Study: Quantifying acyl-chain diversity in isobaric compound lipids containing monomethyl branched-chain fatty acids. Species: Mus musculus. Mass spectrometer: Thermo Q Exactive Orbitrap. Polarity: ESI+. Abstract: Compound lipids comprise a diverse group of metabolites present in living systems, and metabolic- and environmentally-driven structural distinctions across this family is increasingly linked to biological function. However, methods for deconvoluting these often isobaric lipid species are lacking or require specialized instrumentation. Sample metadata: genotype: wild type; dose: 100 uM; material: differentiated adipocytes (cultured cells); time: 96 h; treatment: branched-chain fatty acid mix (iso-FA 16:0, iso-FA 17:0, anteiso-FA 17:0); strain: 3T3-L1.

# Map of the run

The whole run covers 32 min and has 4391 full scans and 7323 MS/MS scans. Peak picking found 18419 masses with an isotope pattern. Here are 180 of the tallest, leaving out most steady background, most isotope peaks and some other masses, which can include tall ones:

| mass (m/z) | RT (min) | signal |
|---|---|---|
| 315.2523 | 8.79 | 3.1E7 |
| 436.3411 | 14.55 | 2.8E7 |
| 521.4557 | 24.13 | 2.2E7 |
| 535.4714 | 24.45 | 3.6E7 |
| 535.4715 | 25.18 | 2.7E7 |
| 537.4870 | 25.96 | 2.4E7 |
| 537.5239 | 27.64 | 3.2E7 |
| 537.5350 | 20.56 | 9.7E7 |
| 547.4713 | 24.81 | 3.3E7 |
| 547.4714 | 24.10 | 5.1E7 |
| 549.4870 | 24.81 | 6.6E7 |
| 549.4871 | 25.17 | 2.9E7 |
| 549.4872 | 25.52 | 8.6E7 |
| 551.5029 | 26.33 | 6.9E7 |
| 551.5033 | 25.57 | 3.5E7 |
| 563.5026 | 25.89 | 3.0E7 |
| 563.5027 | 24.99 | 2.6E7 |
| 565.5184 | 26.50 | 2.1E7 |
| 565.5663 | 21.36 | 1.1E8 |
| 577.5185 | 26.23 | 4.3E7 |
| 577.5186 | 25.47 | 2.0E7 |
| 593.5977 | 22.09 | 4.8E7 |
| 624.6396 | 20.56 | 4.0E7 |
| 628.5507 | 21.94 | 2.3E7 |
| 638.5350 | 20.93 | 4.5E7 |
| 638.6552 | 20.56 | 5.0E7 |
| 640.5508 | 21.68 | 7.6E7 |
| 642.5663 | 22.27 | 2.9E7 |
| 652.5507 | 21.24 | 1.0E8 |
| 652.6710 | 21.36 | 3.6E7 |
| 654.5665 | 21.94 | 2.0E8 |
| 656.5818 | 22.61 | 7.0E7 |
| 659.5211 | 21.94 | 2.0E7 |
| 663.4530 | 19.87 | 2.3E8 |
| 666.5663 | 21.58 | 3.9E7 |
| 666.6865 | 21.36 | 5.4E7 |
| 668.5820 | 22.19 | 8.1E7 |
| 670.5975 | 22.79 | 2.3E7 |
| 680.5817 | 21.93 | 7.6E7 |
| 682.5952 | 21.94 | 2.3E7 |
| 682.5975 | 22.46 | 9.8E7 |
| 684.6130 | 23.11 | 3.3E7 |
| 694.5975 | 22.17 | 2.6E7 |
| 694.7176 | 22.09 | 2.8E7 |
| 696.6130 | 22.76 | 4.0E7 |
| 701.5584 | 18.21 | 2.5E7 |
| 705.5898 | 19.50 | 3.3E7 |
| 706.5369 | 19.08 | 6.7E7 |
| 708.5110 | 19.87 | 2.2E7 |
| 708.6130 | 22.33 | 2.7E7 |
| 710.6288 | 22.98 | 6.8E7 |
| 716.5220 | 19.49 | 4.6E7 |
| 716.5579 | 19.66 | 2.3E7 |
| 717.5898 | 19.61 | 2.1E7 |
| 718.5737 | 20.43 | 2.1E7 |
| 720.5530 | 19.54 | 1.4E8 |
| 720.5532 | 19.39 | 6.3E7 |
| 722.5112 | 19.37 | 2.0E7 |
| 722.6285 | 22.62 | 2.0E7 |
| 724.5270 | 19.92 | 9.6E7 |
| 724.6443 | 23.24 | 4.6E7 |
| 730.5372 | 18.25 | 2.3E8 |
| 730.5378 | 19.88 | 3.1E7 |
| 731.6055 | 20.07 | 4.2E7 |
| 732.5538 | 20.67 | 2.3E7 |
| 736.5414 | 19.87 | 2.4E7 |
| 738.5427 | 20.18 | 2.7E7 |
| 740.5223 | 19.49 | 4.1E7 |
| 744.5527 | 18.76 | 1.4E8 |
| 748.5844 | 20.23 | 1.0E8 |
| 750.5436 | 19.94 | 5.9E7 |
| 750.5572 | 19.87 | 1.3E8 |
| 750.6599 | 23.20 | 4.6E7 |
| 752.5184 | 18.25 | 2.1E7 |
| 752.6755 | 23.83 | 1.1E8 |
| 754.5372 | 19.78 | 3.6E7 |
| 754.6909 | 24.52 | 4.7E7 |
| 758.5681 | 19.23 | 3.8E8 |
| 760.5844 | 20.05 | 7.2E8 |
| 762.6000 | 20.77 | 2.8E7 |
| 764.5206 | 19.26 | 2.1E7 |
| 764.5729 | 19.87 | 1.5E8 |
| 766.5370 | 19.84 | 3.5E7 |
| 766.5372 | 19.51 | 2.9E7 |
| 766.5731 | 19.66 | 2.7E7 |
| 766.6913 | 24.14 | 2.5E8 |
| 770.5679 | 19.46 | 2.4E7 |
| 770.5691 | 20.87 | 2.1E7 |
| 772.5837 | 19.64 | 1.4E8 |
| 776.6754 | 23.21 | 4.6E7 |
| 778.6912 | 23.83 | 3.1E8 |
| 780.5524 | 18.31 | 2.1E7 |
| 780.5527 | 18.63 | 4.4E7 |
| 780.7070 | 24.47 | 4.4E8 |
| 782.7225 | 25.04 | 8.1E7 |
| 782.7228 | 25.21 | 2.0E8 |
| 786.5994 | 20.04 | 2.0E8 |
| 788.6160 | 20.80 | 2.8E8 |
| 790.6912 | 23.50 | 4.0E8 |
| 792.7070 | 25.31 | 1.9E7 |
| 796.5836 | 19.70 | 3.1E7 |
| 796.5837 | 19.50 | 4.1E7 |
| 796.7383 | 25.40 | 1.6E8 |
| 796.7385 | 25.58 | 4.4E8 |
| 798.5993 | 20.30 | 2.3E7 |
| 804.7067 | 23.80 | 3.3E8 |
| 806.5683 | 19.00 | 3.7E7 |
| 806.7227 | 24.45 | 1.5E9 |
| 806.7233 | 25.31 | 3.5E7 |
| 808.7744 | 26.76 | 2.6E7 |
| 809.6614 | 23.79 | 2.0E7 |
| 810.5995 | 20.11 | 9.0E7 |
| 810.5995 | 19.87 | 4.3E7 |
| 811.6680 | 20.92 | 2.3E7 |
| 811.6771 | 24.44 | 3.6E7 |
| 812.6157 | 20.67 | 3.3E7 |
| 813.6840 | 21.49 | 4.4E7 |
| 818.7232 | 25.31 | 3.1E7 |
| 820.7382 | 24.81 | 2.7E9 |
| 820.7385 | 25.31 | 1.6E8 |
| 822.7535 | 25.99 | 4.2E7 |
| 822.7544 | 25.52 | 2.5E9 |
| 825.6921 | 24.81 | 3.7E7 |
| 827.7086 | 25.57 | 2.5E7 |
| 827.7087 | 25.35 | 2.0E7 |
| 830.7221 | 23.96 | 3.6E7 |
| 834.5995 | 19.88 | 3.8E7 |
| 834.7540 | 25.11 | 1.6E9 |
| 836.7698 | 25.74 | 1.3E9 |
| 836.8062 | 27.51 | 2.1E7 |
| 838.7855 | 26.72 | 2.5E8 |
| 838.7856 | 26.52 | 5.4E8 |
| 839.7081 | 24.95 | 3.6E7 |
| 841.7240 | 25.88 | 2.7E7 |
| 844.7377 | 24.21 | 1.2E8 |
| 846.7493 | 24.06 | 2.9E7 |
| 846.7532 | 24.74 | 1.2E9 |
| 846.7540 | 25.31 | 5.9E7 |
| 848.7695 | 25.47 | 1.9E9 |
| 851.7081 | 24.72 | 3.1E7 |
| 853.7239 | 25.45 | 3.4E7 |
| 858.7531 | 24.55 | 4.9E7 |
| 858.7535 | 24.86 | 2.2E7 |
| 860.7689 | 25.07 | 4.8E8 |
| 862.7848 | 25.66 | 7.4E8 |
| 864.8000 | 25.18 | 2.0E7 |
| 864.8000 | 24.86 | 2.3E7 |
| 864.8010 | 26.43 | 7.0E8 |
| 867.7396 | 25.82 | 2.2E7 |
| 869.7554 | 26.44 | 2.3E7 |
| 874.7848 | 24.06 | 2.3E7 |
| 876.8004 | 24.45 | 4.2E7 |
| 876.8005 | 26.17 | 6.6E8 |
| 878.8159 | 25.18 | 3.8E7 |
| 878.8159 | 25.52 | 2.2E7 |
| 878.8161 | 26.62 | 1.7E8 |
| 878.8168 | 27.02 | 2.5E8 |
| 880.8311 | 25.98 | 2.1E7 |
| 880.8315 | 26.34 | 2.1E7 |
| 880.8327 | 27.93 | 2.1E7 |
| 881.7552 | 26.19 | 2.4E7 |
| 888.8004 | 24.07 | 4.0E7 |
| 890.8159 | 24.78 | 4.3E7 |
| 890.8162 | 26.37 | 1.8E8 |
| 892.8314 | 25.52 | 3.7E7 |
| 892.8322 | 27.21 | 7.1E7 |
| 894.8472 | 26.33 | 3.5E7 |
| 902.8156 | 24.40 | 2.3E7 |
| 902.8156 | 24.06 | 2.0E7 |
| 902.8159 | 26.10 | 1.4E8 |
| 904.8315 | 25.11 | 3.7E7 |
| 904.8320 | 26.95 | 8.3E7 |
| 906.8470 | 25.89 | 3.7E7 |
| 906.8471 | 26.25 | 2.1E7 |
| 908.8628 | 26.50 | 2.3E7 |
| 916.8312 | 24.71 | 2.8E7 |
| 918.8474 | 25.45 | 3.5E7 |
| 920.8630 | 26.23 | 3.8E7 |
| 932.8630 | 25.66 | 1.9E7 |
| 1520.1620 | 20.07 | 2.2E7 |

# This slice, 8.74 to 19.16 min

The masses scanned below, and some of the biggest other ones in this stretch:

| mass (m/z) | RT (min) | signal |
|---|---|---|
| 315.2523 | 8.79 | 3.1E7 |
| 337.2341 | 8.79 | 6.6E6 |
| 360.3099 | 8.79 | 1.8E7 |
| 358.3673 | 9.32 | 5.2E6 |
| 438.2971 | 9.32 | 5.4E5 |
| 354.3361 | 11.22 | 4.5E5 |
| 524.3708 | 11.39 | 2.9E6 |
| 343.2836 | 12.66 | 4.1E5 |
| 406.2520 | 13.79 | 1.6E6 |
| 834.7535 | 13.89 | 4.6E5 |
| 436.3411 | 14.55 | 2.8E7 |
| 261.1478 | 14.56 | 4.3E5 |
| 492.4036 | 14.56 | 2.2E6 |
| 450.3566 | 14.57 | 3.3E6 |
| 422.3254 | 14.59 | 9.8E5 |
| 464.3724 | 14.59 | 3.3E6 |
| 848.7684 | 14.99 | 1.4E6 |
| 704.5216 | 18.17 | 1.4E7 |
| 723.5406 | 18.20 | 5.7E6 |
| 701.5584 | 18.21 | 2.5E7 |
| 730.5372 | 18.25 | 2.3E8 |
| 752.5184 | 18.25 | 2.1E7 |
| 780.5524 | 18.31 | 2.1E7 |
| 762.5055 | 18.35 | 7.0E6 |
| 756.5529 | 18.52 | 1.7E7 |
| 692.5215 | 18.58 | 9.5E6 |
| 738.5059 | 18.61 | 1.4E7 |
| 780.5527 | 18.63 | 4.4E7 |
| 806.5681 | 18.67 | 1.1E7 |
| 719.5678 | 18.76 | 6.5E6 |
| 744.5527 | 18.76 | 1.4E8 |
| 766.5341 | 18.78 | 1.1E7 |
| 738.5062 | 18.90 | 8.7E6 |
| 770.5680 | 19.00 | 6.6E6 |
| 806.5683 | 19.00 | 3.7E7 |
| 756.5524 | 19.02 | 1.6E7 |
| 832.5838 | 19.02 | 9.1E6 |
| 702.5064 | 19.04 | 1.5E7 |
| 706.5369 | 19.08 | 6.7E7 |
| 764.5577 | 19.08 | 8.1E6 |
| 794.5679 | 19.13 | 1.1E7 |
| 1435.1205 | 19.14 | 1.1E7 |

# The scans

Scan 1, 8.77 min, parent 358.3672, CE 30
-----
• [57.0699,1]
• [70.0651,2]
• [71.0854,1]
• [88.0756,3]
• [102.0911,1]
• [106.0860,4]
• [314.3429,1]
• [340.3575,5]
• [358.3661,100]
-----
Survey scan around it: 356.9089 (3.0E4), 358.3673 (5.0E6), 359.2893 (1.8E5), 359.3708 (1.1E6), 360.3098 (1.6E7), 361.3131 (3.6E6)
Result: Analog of Lauryldiethanolamine (CCCCCCCCCCCCN(CCO)CCO); mass difference +84.0939, +C6H12. Ion C22H48NO2+, neutral C22H47NO2. Probably C6H12 more (longer chain); the site is not known. The scaffold is a hypothesis.
Peaks:
358.3661 C22H48NO2+ (precursor)
340.3575 C22H46NO+ (H2O lost)
106.0860 C4H12NO2+
102.0911 C5H12NO+
88.0756 C4H10NO+
71.0854 C5H11+
70.0651 C4H8N+
57.0699 C4H9+

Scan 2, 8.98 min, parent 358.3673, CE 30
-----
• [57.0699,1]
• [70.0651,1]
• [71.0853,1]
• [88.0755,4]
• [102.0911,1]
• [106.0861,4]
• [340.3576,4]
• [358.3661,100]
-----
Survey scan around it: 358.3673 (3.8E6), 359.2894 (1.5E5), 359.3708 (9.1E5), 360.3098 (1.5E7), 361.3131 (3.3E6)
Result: The ion is C22H48NO2+.
Peaks:
358.3661 C22H48NO2+ (precursor)
340.3576 C22H46NO+ (H2O lost)
71.0853 C5H11+
57.0699 C4H9+

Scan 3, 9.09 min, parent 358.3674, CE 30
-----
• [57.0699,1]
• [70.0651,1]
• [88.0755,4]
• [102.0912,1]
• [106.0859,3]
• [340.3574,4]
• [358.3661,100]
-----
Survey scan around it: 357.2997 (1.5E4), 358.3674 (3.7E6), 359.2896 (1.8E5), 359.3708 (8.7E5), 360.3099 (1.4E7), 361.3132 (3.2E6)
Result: The ion is C22H48NO2+.
Peaks:
358.3661 C22H48NO2+ (precursor)
340.3574 C22H46NO+ (H2O lost)
57.0699 C4H9+

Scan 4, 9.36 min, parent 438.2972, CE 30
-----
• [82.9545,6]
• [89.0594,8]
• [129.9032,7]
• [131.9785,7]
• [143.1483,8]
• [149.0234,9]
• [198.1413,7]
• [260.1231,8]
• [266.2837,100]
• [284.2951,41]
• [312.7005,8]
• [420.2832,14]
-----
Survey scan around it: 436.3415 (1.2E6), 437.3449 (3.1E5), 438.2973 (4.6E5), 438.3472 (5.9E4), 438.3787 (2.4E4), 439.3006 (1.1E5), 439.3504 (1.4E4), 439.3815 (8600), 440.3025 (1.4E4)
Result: Ranked ion formulas (unconfirmed): C21H45NO6P+, score 0.86; C23H40N3O5+, score 0.11. Top candidate: [M+H]+ of C21H44NO6P. Assuming C21H45NO6P+: fragments: 284.2951 C18H38NO+, 266.2837 C18H36N+, 149.0234 C8H5O3+. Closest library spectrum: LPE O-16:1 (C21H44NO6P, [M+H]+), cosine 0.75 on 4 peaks; too weak to name it.

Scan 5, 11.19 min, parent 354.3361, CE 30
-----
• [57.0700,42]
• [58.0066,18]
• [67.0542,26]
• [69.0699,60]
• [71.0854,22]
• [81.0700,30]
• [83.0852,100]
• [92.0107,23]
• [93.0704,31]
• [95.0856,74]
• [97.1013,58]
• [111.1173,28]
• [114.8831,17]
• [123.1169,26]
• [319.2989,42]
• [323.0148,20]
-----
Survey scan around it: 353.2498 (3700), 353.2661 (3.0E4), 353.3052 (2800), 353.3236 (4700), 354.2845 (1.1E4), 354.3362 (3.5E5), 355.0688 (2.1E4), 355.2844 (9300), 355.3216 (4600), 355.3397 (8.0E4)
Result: The ion is C22H44NO2+.
Peaks:
319.2989 C22H39O+ (H2O + NH3 lost)
123.1169 C9H15+
111.1173 C8H15+
97.1013 C7H13+
95.0856 C7H11+
93.0704 C7H9+
83.0852 C6H11+
81.0700 C6H9+
71.0854 C5H11+
69.0699 C5H9+
67.0542 C5H7+
57.0700 C4H9+

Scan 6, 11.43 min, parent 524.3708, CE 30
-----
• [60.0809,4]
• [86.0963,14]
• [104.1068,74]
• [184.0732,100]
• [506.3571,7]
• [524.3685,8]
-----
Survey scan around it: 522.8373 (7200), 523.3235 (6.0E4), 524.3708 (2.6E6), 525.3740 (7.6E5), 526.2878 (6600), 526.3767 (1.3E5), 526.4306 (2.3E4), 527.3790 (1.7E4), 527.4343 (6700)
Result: Level 3: LPC 18:0 | C26H54NO7P | [M+H]+. The spectrum gives chain length, not branching or attachment site.
Peaks:
524.3685 C26H55NO7P+ (precursor)
184.0732 C5H15NO4P+
104.1068 C5H14NO+
86.0963 C5H12N+
60.0809 C3H10N+

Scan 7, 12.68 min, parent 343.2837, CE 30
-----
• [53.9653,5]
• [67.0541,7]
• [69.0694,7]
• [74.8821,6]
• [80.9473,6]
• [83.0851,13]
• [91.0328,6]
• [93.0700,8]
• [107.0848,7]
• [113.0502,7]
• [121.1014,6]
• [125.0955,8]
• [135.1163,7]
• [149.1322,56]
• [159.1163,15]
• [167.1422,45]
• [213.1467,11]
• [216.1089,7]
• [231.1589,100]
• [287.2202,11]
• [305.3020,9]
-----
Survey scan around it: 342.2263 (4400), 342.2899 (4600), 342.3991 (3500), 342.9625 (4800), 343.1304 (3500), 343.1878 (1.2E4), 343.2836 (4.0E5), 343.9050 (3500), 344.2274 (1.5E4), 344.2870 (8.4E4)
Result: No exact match. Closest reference: Dibutyl sebacate, CCCCOC(=O)CCCCCCCCC(=O)OCCCC ([M+H]+ 315.2530), shifted by +28.0313 (+C2H4). So [M+H]+ of C20H38O4. The formula is firmer than the structure.
Peaks:
287.2202 C16H31O4+ (C4H8 lost)
231.1589 C12H23O4+
167.1422 C11H19O+
159.1163 C12H15+
149.1322 C11H17+
135.1163 C10H15+
125.0955 C8H13O+
121.1014 C9H13+
107.0848 C8H11+
93.0700 C7H9+
83.0851 C6H11+
69.0694 C5H9+
67.0541 C5H7+

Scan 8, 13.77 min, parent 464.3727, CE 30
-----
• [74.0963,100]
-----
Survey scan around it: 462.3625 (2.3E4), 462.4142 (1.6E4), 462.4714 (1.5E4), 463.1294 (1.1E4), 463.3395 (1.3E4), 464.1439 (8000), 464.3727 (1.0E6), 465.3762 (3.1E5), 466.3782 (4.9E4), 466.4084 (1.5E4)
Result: Best ion formula, uncertain: C28H50NO4+.
Peaks:
74.0963 C4H12N+

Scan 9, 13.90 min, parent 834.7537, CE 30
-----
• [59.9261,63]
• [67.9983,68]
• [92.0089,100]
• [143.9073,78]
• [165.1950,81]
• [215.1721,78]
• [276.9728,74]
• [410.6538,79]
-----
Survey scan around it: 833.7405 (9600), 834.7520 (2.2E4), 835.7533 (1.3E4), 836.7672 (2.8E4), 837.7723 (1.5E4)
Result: Best ion formula, uncertain: C52H100NO6+. Some main peaks are unassigned, so the spectrum may be mixed.

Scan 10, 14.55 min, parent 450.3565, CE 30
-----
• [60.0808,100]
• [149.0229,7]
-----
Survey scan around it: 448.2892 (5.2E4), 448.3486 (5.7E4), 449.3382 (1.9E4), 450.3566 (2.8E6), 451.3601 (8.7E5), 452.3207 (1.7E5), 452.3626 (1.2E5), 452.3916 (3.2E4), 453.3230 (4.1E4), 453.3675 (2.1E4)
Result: The ion is C27H48NO4+.
Peaks:
149.0229 C8H5O3+
60.0808 C3H10N+

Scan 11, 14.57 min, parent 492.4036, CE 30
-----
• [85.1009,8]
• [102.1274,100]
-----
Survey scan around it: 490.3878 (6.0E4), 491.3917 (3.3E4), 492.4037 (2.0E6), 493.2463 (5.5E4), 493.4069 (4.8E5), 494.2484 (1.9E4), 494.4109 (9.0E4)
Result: Best ion formula, uncertain: C30H54NO4+.
Peaks:
85.1009 C6H13+

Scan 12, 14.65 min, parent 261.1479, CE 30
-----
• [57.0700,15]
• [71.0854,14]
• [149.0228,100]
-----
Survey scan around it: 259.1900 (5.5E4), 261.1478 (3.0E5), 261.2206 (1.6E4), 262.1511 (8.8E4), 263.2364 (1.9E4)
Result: The ion is C16H21O3+.
Peaks:
149.0228 C8H5O3+
71.0854 C5H11+
57.0700 C4H9+

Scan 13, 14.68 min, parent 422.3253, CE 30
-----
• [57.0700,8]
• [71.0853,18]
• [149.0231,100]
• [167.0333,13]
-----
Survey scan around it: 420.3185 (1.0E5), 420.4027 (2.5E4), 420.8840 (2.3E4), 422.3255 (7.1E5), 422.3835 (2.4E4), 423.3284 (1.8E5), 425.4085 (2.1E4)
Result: C25H44NO4+; most likely C25H40O4 as [M+NH4]+. No structure assigned.
Peaks:
167.0333 C8H7O4+
149.0231 C8H5O3+
71.0853 C5H11+
57.0700 C4H9+

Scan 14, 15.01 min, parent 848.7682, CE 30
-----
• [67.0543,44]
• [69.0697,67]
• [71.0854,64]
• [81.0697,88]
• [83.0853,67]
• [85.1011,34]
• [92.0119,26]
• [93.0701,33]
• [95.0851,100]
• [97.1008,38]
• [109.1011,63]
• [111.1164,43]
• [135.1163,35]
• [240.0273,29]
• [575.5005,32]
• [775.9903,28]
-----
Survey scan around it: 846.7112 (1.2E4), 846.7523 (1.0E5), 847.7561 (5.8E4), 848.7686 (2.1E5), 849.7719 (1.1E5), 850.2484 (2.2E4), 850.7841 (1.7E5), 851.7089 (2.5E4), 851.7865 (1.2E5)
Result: The ion is C53H102NO6+. Likely class: Glycerolipids.
Peaks:
575.5005 C37H67O4+
135.1163 C10H15+
111.1164 C8H15+
109.1011 C8H13+
97.1008 C7H13+
95.0851 C7H11+
93.0701 C7H9+
85.1011 C6H13+
83.0853 C6H11+
81.0697 C6H9+
71.0854 C5H11+
69.0697 C5H9+
67.0543 C5H7+

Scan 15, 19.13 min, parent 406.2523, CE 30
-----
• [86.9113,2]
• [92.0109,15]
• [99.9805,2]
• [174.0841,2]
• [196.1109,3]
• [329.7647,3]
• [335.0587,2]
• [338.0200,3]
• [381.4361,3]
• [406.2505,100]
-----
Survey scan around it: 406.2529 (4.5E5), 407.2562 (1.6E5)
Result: Best ion formula, uncertain: C30H32N+. This scan alone may not settle the call.

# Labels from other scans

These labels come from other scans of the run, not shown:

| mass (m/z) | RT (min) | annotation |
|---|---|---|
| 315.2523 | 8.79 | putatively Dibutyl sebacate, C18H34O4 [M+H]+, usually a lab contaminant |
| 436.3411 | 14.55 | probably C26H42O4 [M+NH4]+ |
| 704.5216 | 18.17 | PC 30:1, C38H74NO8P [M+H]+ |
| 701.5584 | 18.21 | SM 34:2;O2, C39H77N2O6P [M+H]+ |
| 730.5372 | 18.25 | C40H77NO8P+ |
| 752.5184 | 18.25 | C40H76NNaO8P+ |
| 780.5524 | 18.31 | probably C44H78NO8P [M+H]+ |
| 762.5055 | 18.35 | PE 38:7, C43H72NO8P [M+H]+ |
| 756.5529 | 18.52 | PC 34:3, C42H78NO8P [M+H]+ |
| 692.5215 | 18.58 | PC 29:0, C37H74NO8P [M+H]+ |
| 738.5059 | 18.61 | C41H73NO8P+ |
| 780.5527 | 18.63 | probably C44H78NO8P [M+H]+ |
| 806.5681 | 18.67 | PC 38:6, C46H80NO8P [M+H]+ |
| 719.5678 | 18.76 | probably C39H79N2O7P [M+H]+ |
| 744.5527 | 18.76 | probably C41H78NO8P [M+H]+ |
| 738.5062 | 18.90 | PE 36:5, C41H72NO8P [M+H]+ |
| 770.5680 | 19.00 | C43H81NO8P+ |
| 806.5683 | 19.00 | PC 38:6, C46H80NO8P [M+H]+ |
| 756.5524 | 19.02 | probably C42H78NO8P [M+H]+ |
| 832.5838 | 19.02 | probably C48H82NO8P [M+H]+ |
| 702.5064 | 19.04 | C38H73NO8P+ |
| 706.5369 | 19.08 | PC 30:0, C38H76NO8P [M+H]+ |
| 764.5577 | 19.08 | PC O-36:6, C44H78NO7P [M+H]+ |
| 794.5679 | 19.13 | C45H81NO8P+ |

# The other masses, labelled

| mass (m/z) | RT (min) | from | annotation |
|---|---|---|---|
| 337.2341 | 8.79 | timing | probably [M+Na]+ of the molecule that gives 315.2523 (putatively Dibutyl sebacate), usually a lab contaminant |
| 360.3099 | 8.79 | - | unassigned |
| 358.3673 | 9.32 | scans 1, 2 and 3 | C22H48NO2+ |
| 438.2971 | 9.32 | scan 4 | unassigned |
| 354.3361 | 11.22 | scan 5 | C22H44NO2+ |
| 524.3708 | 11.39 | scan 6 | LPC 18:0, C26H54NO7P [M+H]+ |
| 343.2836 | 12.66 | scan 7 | probably C20H38O4 [M+H]+ |
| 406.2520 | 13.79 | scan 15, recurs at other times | tentatively C30H32N+ (perhaps background, or a peak's tail) |
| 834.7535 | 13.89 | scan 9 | tentatively C52H100NO6+ (the spectrum may be mixed) |
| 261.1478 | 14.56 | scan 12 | C16H21O3+ |
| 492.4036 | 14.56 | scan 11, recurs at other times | tentatively C30H54NO4+ (perhaps background, or a peak's tail) |
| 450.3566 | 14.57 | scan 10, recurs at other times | C27H48NO4+ (perhaps background, or a peak's tail) |
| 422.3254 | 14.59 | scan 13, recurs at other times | probably C25H40O4 [M+NH4]+ (perhaps background, or a peak's tail) |
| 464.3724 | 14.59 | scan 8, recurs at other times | tentatively C28H50NO4+ (perhaps background, or a peak's tail) |
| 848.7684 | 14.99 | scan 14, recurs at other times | C53H102NO6+ (perhaps background, or a peak's tail) |
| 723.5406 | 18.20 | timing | probably [M+Na]+ of the molecule that gives 701.5584 (SM 34:2;O2) |
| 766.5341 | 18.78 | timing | probably [M+Na]+ of the molecule that gives 744.5527 (C41H78NO8P) |
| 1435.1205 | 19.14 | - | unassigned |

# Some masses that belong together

- At 8.79 min, 2 masses probably come from one molecule, putatively Dibutyl sebacate (C18H34O4), usually a lab contaminant: 315.2523 [M+H]+ and 337.2341 [M+Na]+.
- At 18.21 min, 2 masses probably come from one molecule, SM 34:2;O2 (C39H77N2O6P): 701.5584 [M+H]+ and 723.5406 [M+Na]+.
- At 18.76 min, 2 masses probably come from one molecule, C41H78NO8P: 744.5527 [M+H]+ and 766.5341 [M+Na]+.